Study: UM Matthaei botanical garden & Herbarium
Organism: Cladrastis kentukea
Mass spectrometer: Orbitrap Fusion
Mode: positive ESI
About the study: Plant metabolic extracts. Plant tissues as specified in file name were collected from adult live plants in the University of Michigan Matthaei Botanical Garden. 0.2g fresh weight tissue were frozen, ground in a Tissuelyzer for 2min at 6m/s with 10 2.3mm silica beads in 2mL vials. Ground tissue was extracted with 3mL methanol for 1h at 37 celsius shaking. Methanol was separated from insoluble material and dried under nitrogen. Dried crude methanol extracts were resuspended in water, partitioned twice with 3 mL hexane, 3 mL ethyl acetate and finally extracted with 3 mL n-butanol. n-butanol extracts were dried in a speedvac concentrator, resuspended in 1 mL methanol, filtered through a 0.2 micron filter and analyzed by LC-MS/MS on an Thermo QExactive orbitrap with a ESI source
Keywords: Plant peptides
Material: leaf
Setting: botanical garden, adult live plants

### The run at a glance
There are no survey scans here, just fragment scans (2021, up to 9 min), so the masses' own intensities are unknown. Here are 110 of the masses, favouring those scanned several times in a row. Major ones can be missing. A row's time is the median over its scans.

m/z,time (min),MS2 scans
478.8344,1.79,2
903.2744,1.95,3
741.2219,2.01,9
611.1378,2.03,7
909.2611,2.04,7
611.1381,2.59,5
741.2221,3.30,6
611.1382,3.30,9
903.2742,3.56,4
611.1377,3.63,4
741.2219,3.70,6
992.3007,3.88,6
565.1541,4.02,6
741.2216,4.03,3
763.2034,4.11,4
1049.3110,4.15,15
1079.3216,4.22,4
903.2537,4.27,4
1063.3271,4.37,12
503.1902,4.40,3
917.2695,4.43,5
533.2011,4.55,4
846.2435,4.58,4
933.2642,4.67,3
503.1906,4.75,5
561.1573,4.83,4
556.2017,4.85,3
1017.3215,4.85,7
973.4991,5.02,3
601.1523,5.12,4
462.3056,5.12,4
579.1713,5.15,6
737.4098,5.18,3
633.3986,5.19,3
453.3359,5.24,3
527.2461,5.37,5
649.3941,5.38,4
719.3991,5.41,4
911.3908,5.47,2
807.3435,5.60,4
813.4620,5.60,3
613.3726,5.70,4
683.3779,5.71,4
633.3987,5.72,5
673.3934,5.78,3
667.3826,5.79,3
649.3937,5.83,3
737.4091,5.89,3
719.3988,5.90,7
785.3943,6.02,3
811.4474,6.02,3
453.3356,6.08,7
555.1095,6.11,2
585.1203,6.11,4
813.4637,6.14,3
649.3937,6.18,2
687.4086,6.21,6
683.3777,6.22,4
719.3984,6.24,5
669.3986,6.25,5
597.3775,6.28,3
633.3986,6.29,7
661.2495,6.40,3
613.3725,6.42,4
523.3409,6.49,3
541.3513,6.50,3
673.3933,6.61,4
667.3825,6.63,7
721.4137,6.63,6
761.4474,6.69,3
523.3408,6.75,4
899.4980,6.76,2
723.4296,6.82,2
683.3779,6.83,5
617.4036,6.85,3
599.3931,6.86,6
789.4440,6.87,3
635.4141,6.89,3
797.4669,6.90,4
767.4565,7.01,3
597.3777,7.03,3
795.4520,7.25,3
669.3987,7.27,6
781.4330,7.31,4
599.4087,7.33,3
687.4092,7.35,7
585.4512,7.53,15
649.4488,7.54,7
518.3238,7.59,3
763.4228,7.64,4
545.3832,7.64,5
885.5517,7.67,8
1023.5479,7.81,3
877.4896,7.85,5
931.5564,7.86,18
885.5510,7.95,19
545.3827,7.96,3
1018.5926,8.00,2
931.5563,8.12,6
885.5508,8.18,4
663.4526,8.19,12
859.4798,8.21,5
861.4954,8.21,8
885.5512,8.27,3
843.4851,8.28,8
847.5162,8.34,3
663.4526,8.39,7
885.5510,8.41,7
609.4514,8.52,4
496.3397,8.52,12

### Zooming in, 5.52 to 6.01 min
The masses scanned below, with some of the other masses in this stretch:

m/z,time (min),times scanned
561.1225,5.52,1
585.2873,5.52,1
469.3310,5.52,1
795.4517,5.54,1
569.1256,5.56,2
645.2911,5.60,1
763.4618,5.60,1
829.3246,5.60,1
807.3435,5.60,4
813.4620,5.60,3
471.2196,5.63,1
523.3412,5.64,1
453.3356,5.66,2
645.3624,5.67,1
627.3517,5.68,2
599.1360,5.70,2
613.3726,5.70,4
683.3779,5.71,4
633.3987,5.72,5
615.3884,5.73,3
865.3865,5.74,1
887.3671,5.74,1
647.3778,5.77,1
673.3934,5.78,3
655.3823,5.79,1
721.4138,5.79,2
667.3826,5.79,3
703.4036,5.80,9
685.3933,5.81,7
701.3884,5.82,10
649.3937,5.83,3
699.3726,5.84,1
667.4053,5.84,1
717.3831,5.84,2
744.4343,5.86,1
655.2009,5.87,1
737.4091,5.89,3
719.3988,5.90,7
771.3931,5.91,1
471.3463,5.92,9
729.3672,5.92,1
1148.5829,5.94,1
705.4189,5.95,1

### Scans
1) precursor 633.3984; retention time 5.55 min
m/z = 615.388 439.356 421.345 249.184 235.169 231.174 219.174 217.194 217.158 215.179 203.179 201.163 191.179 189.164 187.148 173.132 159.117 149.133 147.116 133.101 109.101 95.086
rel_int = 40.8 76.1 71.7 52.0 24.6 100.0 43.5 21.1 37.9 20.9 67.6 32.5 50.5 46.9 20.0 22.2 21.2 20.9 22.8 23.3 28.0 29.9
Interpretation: [M+H]+ of C36H56O9; probably Calenduloside E, CC1(C)CCC2(C(=O)O)CCC3(C)C(=CCC4C5(C)CCC(OC6OC(C(=O)O)C(O)C(O)C6O)C(C)(C)C5CCC43C)C2C1 or a near isomer.
Assigned peaks: m/z 95.086 C7H11+ | m/z 109.101 C8H13+ | m/z 133.101 C10H13+ | m/z 147.116 C11H15+ | m/z 149.133 C11H17+ | m/z 159.117 C12H15+ | m/z 173.132 C13H17+ | m/z 187.148 C14H19+ | m/z 189.164 C14H21+ | m/z 191.179 C14H23+ | m/z 201.163 C15H21+ | m/z 203.179 C15H23+ | m/z 215.179 C16H23+ | m/z 217.158 C15H21O+ | m/z 217.194 C16H25+ | m/z 219.174 C15H23O+ | m/z 231.174 C16H23O+ | m/z 235.169 C15H23O2+ | m/z 249.184 C16H25O2+ | m/z 421.345 C30H45O+ | m/z 439.356 C30H47O2+ (loss of C6H10O7) | m/z 615.388 C36H55O8+ (loss of H2O)

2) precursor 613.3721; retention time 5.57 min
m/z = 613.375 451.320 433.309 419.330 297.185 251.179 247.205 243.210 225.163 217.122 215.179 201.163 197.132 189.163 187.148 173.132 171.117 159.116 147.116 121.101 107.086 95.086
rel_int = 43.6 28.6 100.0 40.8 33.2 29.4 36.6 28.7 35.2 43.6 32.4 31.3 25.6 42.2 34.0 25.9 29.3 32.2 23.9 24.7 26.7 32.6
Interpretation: Best ion formula, uncertain: C36H53O8+.
Assigned peaks: m/z 95.086 C7H11+ | m/z 107.086 C8H11+ | m/z 147.116 C11H15+ | m/z 159.116 C12H15+ | m/z 171.117 C13H15+ | m/z 173.132 C13H17+ | m/z 187.148 C14H19+ | m/z 189.163 C14H21+ | m/z 197.132 C15H17+ | m/z 201.163 C15H21+ | m/z 215.179 C16H23+ | m/z 217.122 C14H17O2+ | m/z 225.163 C17H21+ | m/z 243.210 C18H27+ | m/z 247.205 C17H27O+ | m/z 251.179 C19H23+ | m/z 297.185 C20H25O2+ | m/z 419.330 C30H43O+ (loss of C6H10O7) | m/z 433.309 C30H41O2+ (loss of C6H12O6) | m/z 451.320 C30H43O3+ (loss of C6H10O5) | m/z 613.375 C36H53O8+ precursor

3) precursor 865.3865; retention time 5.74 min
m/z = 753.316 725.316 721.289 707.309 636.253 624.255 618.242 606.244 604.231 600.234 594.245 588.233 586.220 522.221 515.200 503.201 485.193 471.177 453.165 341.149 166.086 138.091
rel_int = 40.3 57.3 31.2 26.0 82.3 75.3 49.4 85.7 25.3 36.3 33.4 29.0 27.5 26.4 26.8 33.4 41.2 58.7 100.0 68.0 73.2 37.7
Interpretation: Best ion formula, uncertain: C43H61O18+. This ion alone may not settle the call.

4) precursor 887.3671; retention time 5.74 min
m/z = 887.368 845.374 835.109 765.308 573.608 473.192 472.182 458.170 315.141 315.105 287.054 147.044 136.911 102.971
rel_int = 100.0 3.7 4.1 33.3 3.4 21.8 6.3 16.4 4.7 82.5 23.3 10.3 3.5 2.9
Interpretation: Likely formula C43H60O18 ([M+Na]+, ion C43H60NaO18+). This ion alone may not settle the call.
Assigned peaks: m/z 147.044 C9H7O2+ | m/z 287.054 C15H11O6+ | m/z 315.105 C12H20NaO8+ | m/z 315.141 C13H24NaO7+ | m/z 458.170 C26H27NaO6+• | m/z 473.192 C27H30NaO6+ | m/z 887.368 C43H60NaO18+ precursor

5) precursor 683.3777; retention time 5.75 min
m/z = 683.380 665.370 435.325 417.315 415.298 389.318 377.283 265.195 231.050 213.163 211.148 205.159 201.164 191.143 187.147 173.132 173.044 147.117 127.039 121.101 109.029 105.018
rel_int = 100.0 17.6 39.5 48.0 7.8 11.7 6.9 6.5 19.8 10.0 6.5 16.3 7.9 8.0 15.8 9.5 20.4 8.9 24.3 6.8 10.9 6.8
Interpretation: Best ion formula, uncertain: C39H55O10+.
Assigned peaks: m/z 105.018 C3H5O4+ | m/z 109.029 C6H5O2+ | m/z 127.039 C6H7O3+ | m/z 147.117 C11H15+ | m/z 173.044 C7H9O5+ | m/z 173.132 C13H17+ | m/z 187.147 C14H19+ | m/z 191.143 C13H19O+ | m/z 201.164 C15H21+ | m/z 205.159 C14H21O+ | m/z 211.148 C16H19+ | m/z 213.163 C16H21+ | m/z 231.050 C9H11O7+ | m/z 265.195 C20H25+ | m/z 377.283 C27H37O+ | m/z 389.318 C29H41+ | m/z 415.298 C30H39O+ | m/z 417.315 C30H41O+ | m/z 435.325 C30H43O2+ | m/z 665.370 C39H53O9+ (loss of H2O) | m/z 683.380 C39H55O10+ precursor

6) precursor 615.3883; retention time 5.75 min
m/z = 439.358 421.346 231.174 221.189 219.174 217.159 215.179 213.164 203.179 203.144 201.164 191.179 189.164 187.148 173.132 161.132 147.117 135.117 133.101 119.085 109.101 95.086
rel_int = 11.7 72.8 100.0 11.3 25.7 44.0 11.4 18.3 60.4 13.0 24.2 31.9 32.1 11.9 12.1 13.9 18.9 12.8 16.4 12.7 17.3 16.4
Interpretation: Level 3: related to the [M+H]+ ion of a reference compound, CC(=O)OCC1(C)C(OC(C)=O)CCC2(C)CC3CCC4=C(CC(=O)C5C4(C)CCC(OC(C)=O)C5(C)C)CC3(C)CC21, with +O (+15.9949 Da). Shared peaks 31, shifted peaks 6. So [M+H]+ of C36H54O8. The link is tentative.
Assigned peaks: m/z 95.086 C7H11+ | m/z 109.101 C8H13+ | m/z 119.085 C9H11+ | m/z 133.101 C10H13+ | m/z 135.117 C10H15+ | m/z 147.117 C11H15+ | m/z 161.132 C12H17+ | m/z 173.132 C13H17+ | m/z 187.148 C14H19+ | m/z 189.164 C14H21+ | m/z 191.179 C14H23+ | m/z 201.164 C15H21+ | m/z 203.144 C14H19O+ | m/z 203.179 C15H23+ | m/z 213.164 C16H21+ | m/z 215.179 C16H23+ | m/z 217.159 C15H21O+ | m/z 219.174 C15H23O+ | m/z 231.174 C16H23O+ | m/z 421.346 C30H45O+ (loss of C6H10O7) | m/z 439.358 C30H47O2+ (loss of C6H8O6)

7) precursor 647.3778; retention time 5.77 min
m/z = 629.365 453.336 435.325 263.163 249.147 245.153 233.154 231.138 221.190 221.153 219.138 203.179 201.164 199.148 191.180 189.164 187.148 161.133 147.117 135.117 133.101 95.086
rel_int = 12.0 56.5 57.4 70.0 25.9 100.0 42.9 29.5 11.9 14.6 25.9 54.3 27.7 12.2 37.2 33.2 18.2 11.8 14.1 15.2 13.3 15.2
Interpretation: The ion is C36H55O10+.
Assigned peaks: m/z 95.086 C7H11+ | m/z 133.101 C10H13+ | m/z 135.117 C10H15+ | m/z 147.117 C11H15+ | m/z 161.133 C12H17+ | m/z 187.148 C14H19+ | m/z 189.164 C14H21+ | m/z 191.180 C14H23+ | m/z 199.148 C15H19+ | m/z 201.164 C15H21+ | m/z 203.179 C15H23+ | m/z 219.138 C14H19O2+ | m/z 221.153 C14H21O2+ | m/z 221.190 C15H25O+ | m/z 231.138 C15H19O2+ | m/z 233.154 C15H21O2+ | m/z 245.153 C16H21O2+ | m/z 249.147 C15H21O3+ | m/z 263.163 C16H23O3+ | m/z 435.325 C30H43O2+ | m/z 453.336 C30H45O3+ (loss of C6H10O7)

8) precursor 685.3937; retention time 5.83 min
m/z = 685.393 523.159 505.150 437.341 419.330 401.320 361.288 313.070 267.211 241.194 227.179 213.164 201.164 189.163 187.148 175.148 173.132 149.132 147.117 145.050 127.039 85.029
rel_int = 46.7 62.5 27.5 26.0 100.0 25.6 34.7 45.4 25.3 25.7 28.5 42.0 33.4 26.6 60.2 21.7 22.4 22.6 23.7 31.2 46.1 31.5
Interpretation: Precursor loses C12H20O10 to 361.288. Small ions: 173.132 C13H17+, 149.132 C11H17+, 147.117 C11H15+, 145.050 C6H9O4+, 127.039 C6H7O3+, 85.029 C4H5O2+. No confident formula. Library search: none.

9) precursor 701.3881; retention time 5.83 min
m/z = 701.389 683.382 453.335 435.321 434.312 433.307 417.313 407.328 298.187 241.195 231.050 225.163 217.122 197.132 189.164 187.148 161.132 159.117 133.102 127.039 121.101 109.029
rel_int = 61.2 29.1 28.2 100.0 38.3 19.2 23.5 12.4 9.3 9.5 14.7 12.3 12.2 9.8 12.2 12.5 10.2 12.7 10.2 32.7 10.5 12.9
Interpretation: Best ion formula, uncertain: C39H57O11+.

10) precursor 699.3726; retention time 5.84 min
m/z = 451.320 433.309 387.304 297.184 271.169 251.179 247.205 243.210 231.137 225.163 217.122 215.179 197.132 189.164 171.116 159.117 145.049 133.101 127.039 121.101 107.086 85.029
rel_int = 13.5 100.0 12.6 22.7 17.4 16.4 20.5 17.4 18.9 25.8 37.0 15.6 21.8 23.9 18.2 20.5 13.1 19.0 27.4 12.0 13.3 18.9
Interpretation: Candidate ion formulas, none certain: C39H55O11+, score 0.77. The first would be C39H54O11 as [M+H]+. Under C39H55O11+: fragment formulas: 451.320 C30H43O3+, 433.309 C30H41O2+, 387.304 C29H39+, 297.184 C20H25O2+, 271.169 C18H23O2+, 251.179 C19H23+, 247.205 C17H27O+, 243.210 C18H27+, 231.137 C15H19O2+, 225.163 C17H21+, 217.122 C14H17O2+, 215.179 C16H23+, 197.132 C15H17+, 189.164 C14H21+, 171.116 C13H15+, 159.117 C12H15+, 145.049 C6H9O4+, 133.101 C10H13+, 127.039 C6H7O3+, 107.086 C8H11+, 85.029 C4H5O2+. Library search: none.

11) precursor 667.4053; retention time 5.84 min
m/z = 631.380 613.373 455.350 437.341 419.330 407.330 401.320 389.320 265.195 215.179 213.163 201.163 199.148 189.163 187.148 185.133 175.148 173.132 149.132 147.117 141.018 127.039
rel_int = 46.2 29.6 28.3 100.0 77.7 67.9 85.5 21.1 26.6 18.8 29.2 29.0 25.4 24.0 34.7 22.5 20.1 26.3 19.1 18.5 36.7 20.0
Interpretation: Best ion formula, uncertain: C36H59O11+.
Assigned peaks: m/z 127.039 C6H7O3+ | m/z 141.018 C6H5O4+ | m/z 147.117 C11H15+ | m/z 149.132 C11H17+ | m/z 173.132 C13H17+ | m/z 175.148 C13H19+ | m/z 185.133 C14H17+ | m/z 187.148 C14H19+ | m/z 189.163 C14H21+ | m/z 199.148 C15H19+ | m/z 201.163 C15H21+ | m/z 213.163 C16H21+ | m/z 215.179 C16H23+ | m/z 265.195 C20H25+ | m/z 407.330 C29H43O+ | m/z 437.341 C30H45O2+ | m/z 455.350 C30H47O3+ | m/z 613.373 C36H53O8+ (loss of 3 H2O)

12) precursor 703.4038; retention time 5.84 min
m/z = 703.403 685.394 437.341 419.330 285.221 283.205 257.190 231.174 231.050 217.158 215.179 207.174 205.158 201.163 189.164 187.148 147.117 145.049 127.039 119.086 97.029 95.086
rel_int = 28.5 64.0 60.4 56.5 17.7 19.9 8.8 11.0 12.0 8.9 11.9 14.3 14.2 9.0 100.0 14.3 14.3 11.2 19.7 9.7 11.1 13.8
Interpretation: Best ion formula, uncertain: C39H59O11+.
Assigned peaks: m/z 95.086 C7H11+ | m/z 97.029 C5H5O2+ | m/z 119.086 C9H11+ | m/z 127.039 C6H7O3+ | m/z 145.049 C6H9O4+ | m/z 147.117 C11H15+ | m/z 187.148 C14H19+ | m/z 189.164 C14H21+ | m/z 201.163 C15H21+ | m/z 205.158 C14H21O+ | m/z 207.174 C14H23O+ | m/z 215.179 C16H23+ | m/z 217.158 C15H21O+ | m/z 231.050 C9H11O7+ | m/z 231.174 C16H23O+ | m/z 257.190 C18H25O+ | m/z 283.205 C20H27O+ | m/z 285.221 C20H29O+ | m/z 419.330 C30H43O+ | m/z 437.341 C30H45O2+ | m/z 685.394 C39H57O10+ (loss of H2O) | m/z 703.403 C39H59O11+ precursor

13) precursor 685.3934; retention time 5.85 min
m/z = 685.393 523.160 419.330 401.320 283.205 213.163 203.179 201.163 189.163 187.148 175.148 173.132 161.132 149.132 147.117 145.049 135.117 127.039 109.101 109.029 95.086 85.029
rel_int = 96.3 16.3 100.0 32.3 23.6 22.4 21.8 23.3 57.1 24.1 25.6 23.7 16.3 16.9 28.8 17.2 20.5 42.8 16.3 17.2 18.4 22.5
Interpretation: Best ion formula, uncertain: C39H57O10+.
Assigned peaks: m/z 85.029 C4H5O2+ | m/z 95.086 C7H11+ | m/z 109.029 C6H5O2+ | m/z 109.101 C8H13+ | m/z 127.039 C6H7O3+ | m/z 135.117 C10H15+ | m/z 145.049 C6H9O4+ | m/z 147.117 C11H15+ | m/z 149.132 C11H17+ | m/z 161.132 C12H17+ | m/z 173.132 C13H17+ | m/z 175.148 C13H19+ | m/z 187.148 C14H19+ | m/z 189.163 C14H21+ | m/z 201.163 C15H21+ | m/z 203.179 C15H23+ | m/z 213.163 C16H21+ | m/z 283.205 C20H27O+ | m/z 401.320 C30H41+ | m/z 419.330 C30H43O+ | m/z 685.393 C39H57O10+ precursor

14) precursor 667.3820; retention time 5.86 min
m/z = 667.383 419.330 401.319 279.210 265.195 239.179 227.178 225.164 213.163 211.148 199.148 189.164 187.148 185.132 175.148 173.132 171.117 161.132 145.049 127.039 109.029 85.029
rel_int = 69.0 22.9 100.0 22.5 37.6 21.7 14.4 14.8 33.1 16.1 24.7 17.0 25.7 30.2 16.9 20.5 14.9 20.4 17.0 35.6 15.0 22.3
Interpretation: Best ion formula, uncertain: C37H56NaO9+. This ion alone may not settle the call.
Assigned peaks: m/z 85.029 C4H5O2+ | m/z 109.029 C6H5O2+ | m/z 127.039 C6H7O3+ | m/z 145.049 C6H9O4+ | m/z 161.132 C12H17+ | m/z 171.117 C13H15+ | m/z 173.132 C13H17+ | m/z 175.148 C13H19+ | m/z 185.132 C14H17+ | m/z 187.148 C14H19+ | m/z 189.164 C14H21+ | m/z 199.148 C15H19+ | m/z 211.148 C16H19+ | m/z 213.163 C16H21+ | m/z 225.164 C17H21+ | m/z 227.178 C17H23+ | m/z 239.179 C18H23+ | m/z 265.195 C20H25+ | m/z 279.210 C21H27+ | m/z 401.319 C30H41+ | m/z 667.383 C37H56NaO9+ precursor

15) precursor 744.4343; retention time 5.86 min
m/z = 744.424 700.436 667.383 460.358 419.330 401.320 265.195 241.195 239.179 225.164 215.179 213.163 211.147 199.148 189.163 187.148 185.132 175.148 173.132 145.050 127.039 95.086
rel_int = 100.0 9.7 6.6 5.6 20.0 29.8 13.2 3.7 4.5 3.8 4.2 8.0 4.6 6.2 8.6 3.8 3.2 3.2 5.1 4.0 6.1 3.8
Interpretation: Small ions: 173.132 C13H17+, 145.050 C6H9O4+, 127.039 C6H7O3+, 95.086 C7H11+. No confident formula. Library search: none.

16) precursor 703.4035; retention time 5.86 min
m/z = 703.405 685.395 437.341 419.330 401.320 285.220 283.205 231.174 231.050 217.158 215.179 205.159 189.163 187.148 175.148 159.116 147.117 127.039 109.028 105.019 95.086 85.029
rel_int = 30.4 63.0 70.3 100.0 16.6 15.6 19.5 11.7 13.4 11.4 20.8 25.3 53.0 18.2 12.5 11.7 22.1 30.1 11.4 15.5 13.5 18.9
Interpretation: Best ion formula, uncertain: C39H59O11+.
Assigned peaks: m/z 85.029 C4H5O2+ | m/z 95.086 C7H11+ | m/z 105.019 C3H5O4+ | m/z 109.028 C6H5O2+ | m/z 127.039 C6H7O3+ | m/z 147.117 C11H15+ | m/z 159.116 C12H15+ | m/z 175.148 C13H19+ | m/z 187.148 C14H19+ | m/z 189.163 C14H21+ | m/z 205.159 C14H21O+ | m/z 215.179 C16H23+ | m/z 217.158 C15H21O+ | m/z 231.050 C9H11O7+ | m/z 231.174 C16H23O+ | m/z 283.205 C20H27O+ | m/z 285.220 C20H29O+ | m/z 401.320 C30H41+ | m/z 419.330 C30H43O+ | m/z 437.341 C30H45O2+ | m/z 685.395 C39H57O10+ (loss of H2O) | m/z 703.405 C39H59O11+ precursor

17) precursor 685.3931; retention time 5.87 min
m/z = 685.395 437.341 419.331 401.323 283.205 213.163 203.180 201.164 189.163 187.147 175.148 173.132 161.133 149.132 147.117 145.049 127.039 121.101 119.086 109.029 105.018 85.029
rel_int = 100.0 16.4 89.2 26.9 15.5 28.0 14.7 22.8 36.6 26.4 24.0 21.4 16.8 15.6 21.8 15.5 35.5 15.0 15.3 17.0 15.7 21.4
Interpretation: Best ion formula, uncertain: C39H57O10+.
Assigned peaks: m/z 85.029 C4H5O2+ | m/z 105.018 C3H5O4+ | m/z 109.029 C6H5O2+ | m/z 119.086 C9H11+ | m/z 127.039 C6H7O3+ | m/z 145.049 C6H9O4+ | m/z 147.117 C11H15+ | m/z 149.132 C11H17+ | m/z 161.133 C12H17+ | m/z 173.132 C13H17+ | m/z 175.148 C13H19+ | m/z 187.147 C14H19+ | m/z 189.163 C14H21+ | m/z 201.164 C15H21+ | m/z 203.180 C15H23+ | m/z 213.163 C16H21+ | m/z 283.205 C20H27O+ | m/z 419.331 C30H43O+ | m/z 437.341 C30H45O2+ | m/z 685.395 C39H57O10+ precursor

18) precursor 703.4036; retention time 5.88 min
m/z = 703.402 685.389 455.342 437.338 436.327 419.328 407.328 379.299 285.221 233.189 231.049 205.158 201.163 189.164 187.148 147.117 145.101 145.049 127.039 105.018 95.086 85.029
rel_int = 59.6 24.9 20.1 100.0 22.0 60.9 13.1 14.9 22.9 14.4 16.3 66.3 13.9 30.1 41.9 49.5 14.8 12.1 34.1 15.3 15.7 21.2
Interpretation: Best ion formula, uncertain: C39H59O11+.
Assigned peaks: m/z 85.029 C4H5O2+ | m/z 95.086 C7H11+ | m/z 105.018 C3H5O4+ | m/z 127.039 C6H7O3+ | m/z 145.049 C6H9O4+ | m/z 145.101 C11H13+ | m/z 147.117 C11H15+ | m/z 187.148 C14H19+ | m/z 189.164 C14H21+ | m/z 201.163 C15H21+ | m/z 205.158 C14H21O+ | m/z 231.049 C9H11O7+ | m/z 233.189 C16H25O+ | m/z 285.221 C20H29O+ | m/z 379.299 C27H39O+ | m/z 703.402 C39H59O11+ precursor

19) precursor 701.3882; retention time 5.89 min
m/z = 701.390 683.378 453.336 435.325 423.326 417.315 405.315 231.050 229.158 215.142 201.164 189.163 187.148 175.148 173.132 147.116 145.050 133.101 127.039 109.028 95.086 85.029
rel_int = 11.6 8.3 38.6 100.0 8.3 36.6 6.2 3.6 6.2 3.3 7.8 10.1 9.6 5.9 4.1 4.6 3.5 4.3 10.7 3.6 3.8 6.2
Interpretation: Best ion formula, uncertain: C39H57O11+.
Assigned peaks: m/z 85.029 C4H5O2+ | m/z 127.039 C6H7O3+ | m/z 133.101 C10H13+ | m/z 147.116 C11H15+ | m/z 173.132 C13H17+ | m/z 175.148 C13H19+ | m/z 187.148 C14H19+ | m/z 189.163 C14H21+ | m/z 201.164 C15H21+ | m/z 229.158 C16H21O+ | m/z 405.315 C29H41O+ | m/z 417.315 C30H41O+ | m/z 423.326 C29H43O2+ | m/z 435.325 C30H43O2+ | m/z 453.336 C30H45O3+ | m/z 683.378 C39H55O10+ (loss of H2O) | m/z 701.390 C39H57O11+ precursor

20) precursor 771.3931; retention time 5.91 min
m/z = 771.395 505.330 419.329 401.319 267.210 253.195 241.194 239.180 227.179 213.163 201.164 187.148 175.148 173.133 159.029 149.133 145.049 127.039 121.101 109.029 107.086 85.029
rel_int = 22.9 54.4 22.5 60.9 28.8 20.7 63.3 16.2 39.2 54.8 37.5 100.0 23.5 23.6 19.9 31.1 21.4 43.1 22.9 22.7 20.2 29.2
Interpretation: Small ions: 173.133 C13H17+, 159.029 C6H7O5+, 149.133 C11H17+, 127.039 C6H7O3+, 109.029 C6H5O2+, 107.086 C8H11+, 85.029 C4H5O2+. No confident formula. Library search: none.

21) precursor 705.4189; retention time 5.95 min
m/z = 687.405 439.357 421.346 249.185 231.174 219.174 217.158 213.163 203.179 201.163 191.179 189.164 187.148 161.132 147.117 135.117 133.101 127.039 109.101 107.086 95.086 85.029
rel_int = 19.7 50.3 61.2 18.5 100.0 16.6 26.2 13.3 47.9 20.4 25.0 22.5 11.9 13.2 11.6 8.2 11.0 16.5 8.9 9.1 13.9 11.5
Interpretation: Likely formula C39H60O11 ([M+H]+, ion C39H61O11+). Likely class: Prenol lipids.
Assigned peaks: m/z 85.029 C4H5O2+ | m/z 95.086 C7H11+ | m/z 107.086 C8H11+ | m/z 109.101 C8H13+ | m/z 127.039 C6H7O3+ | m/z 133.101 C10H13+ | m/z 135.117 C10H15+ | m/z 147.117 C11H15+ | m/z 161.132 C12H17+ | m/z 187.148 C14H19+ | m/z 189.164 C14H21+ | m/z 191.179 C14H23+ | m/z 201.163 C15H21+ | m/z 203.179 C15H23+ | m/z 213.163 C16H21+ | m/z 217.158 C15H21O+ | m/z 219.174 C15H23O+ | m/z 231.174 C16H23O+ | m/z 249.185 C16H25O2+ | m/z 421.346 C30H45O+ | m/z 439.357 C30H47O2+

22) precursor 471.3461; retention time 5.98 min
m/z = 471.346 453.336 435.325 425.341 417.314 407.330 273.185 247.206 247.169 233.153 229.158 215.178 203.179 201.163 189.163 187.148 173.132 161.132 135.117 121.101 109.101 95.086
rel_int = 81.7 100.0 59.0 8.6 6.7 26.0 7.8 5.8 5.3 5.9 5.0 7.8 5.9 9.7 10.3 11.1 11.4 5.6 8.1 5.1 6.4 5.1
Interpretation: The ion is C30H47O4+. Likely class: Prenol lipids.
Assigned peaks: m/z 95.086 C7H11+ | m/z 109.101 C8H13+ | m/z 135.117 C10H15+ | m/z 161.132 C12H17+ | m/z 173.132 C13H17+ | m/z 187.148 C14H19+ | m/z 189.163 C14H21+ | m/z 201.163 C15H21+ | m/z 203.179 C15H23+ | m/z 215.178 C16H23+ | m/z 229.158 C16H21O+ | m/z 233.153 C15H21O2+ | m/z 247.169 C16H23O2+ | m/z 247.206 C17H27O+ | m/z 273.185 C18H25O2+ (loss of C12H22O2) | m/z 407.330 C29H43O+ (loss of CH2O2 + H2O) | m/z 417.314 C30H41O+ (loss of 3 H2O) | m/z 425.341 C29H45O2+ (loss of CH2O2) | m/z 435.325 C30H43O2+ (loss of 2 H2O) | m/z 453.336 C30H45O3+ (loss of H2O) | m/z 471.346 C30H47O4+ precursor

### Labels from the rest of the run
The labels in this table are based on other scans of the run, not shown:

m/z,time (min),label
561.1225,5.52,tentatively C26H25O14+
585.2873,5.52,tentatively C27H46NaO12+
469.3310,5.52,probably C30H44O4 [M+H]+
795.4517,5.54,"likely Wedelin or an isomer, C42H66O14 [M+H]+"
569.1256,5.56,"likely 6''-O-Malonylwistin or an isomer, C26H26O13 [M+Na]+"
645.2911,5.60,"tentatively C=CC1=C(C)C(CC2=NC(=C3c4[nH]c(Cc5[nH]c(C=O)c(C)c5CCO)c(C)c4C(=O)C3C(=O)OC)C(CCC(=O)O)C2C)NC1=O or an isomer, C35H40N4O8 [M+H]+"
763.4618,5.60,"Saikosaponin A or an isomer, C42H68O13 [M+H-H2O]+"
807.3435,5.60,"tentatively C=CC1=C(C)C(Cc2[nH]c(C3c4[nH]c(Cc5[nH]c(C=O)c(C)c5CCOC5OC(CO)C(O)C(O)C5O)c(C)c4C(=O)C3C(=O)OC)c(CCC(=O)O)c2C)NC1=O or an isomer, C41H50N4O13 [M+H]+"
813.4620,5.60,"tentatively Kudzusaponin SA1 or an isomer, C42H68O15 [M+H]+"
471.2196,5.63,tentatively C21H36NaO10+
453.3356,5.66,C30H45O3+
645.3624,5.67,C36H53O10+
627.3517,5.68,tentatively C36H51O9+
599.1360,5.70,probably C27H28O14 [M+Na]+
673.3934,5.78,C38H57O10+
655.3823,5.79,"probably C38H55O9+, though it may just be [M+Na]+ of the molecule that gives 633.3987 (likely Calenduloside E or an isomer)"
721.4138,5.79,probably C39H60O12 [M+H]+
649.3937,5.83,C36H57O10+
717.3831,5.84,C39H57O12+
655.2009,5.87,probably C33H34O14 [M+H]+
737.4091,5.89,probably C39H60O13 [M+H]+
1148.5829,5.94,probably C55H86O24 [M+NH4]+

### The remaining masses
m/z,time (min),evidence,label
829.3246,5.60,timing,probably [M+Na]+ of the molecule that gives 807.3435 (C41H50N4O13)
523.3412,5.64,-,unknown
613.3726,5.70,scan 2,tentatively C36H53O8+
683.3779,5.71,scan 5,tentatively C39H55O10+
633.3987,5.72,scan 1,"likely Calenduloside E or an isomer, C36H56O9 [M+H]+"
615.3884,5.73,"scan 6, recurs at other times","probably C36H54O8 [M+H]+ (perhaps background, or a peak's tail)"
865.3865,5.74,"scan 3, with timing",probably [M+H]+ of the molecule that gives 887.3671 (C43H60O18)
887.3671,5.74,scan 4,probably C43H60O18 [M+Na]+
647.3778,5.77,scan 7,C36H55O10+
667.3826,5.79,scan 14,tentatively C37H56NaO9+
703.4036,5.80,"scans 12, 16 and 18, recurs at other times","tentatively C39H59O11+ (perhaps background, or a peak's tail)"
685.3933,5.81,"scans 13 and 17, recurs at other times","tentatively C39H57O10+ (perhaps background, or a peak's tail)"
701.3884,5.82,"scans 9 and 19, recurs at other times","tentatively C39H57O11+ (perhaps background, or a peak's tail)"
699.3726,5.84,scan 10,unknown
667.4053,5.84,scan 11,tentatively C36H59O11+
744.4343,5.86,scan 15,unknown
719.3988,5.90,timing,probably [M+H-H2O]+ of the molecule that gives 737.4091 (C39H60O13)
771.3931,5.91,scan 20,unknown
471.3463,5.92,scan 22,C30H47O4+
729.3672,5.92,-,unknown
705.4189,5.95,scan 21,probably C39H60O11 [M+H]+

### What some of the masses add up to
- At 5.60 min, 2 masses probably come from one molecule, tentatively C=CC1=C(C)C(Cc2[nH]c(C3c4[nH]c(Cc5[nH]c(C=O)c(C)c5CCOC5OC(CO)C(O)C(O)C5O)c(C)c4C(=O)C3C(=O)OC)c(CCC(=O)O)c2C)NC1=O or an isomer (C41H50N4O13): 807.3435 [M+H]+ and 829.3246 [M+Na]+.
- At 5.74 min, 2 masses probably come from one molecule, C43H60O18: 887.3671 [M+Na]+ and 865.3865 [M+H]+.
- At 5.89 min, 2 masses probably come from one molecule, C39H60O13: 737.4091 [M+H]+ and 719.3988 [M+H-H2O]+.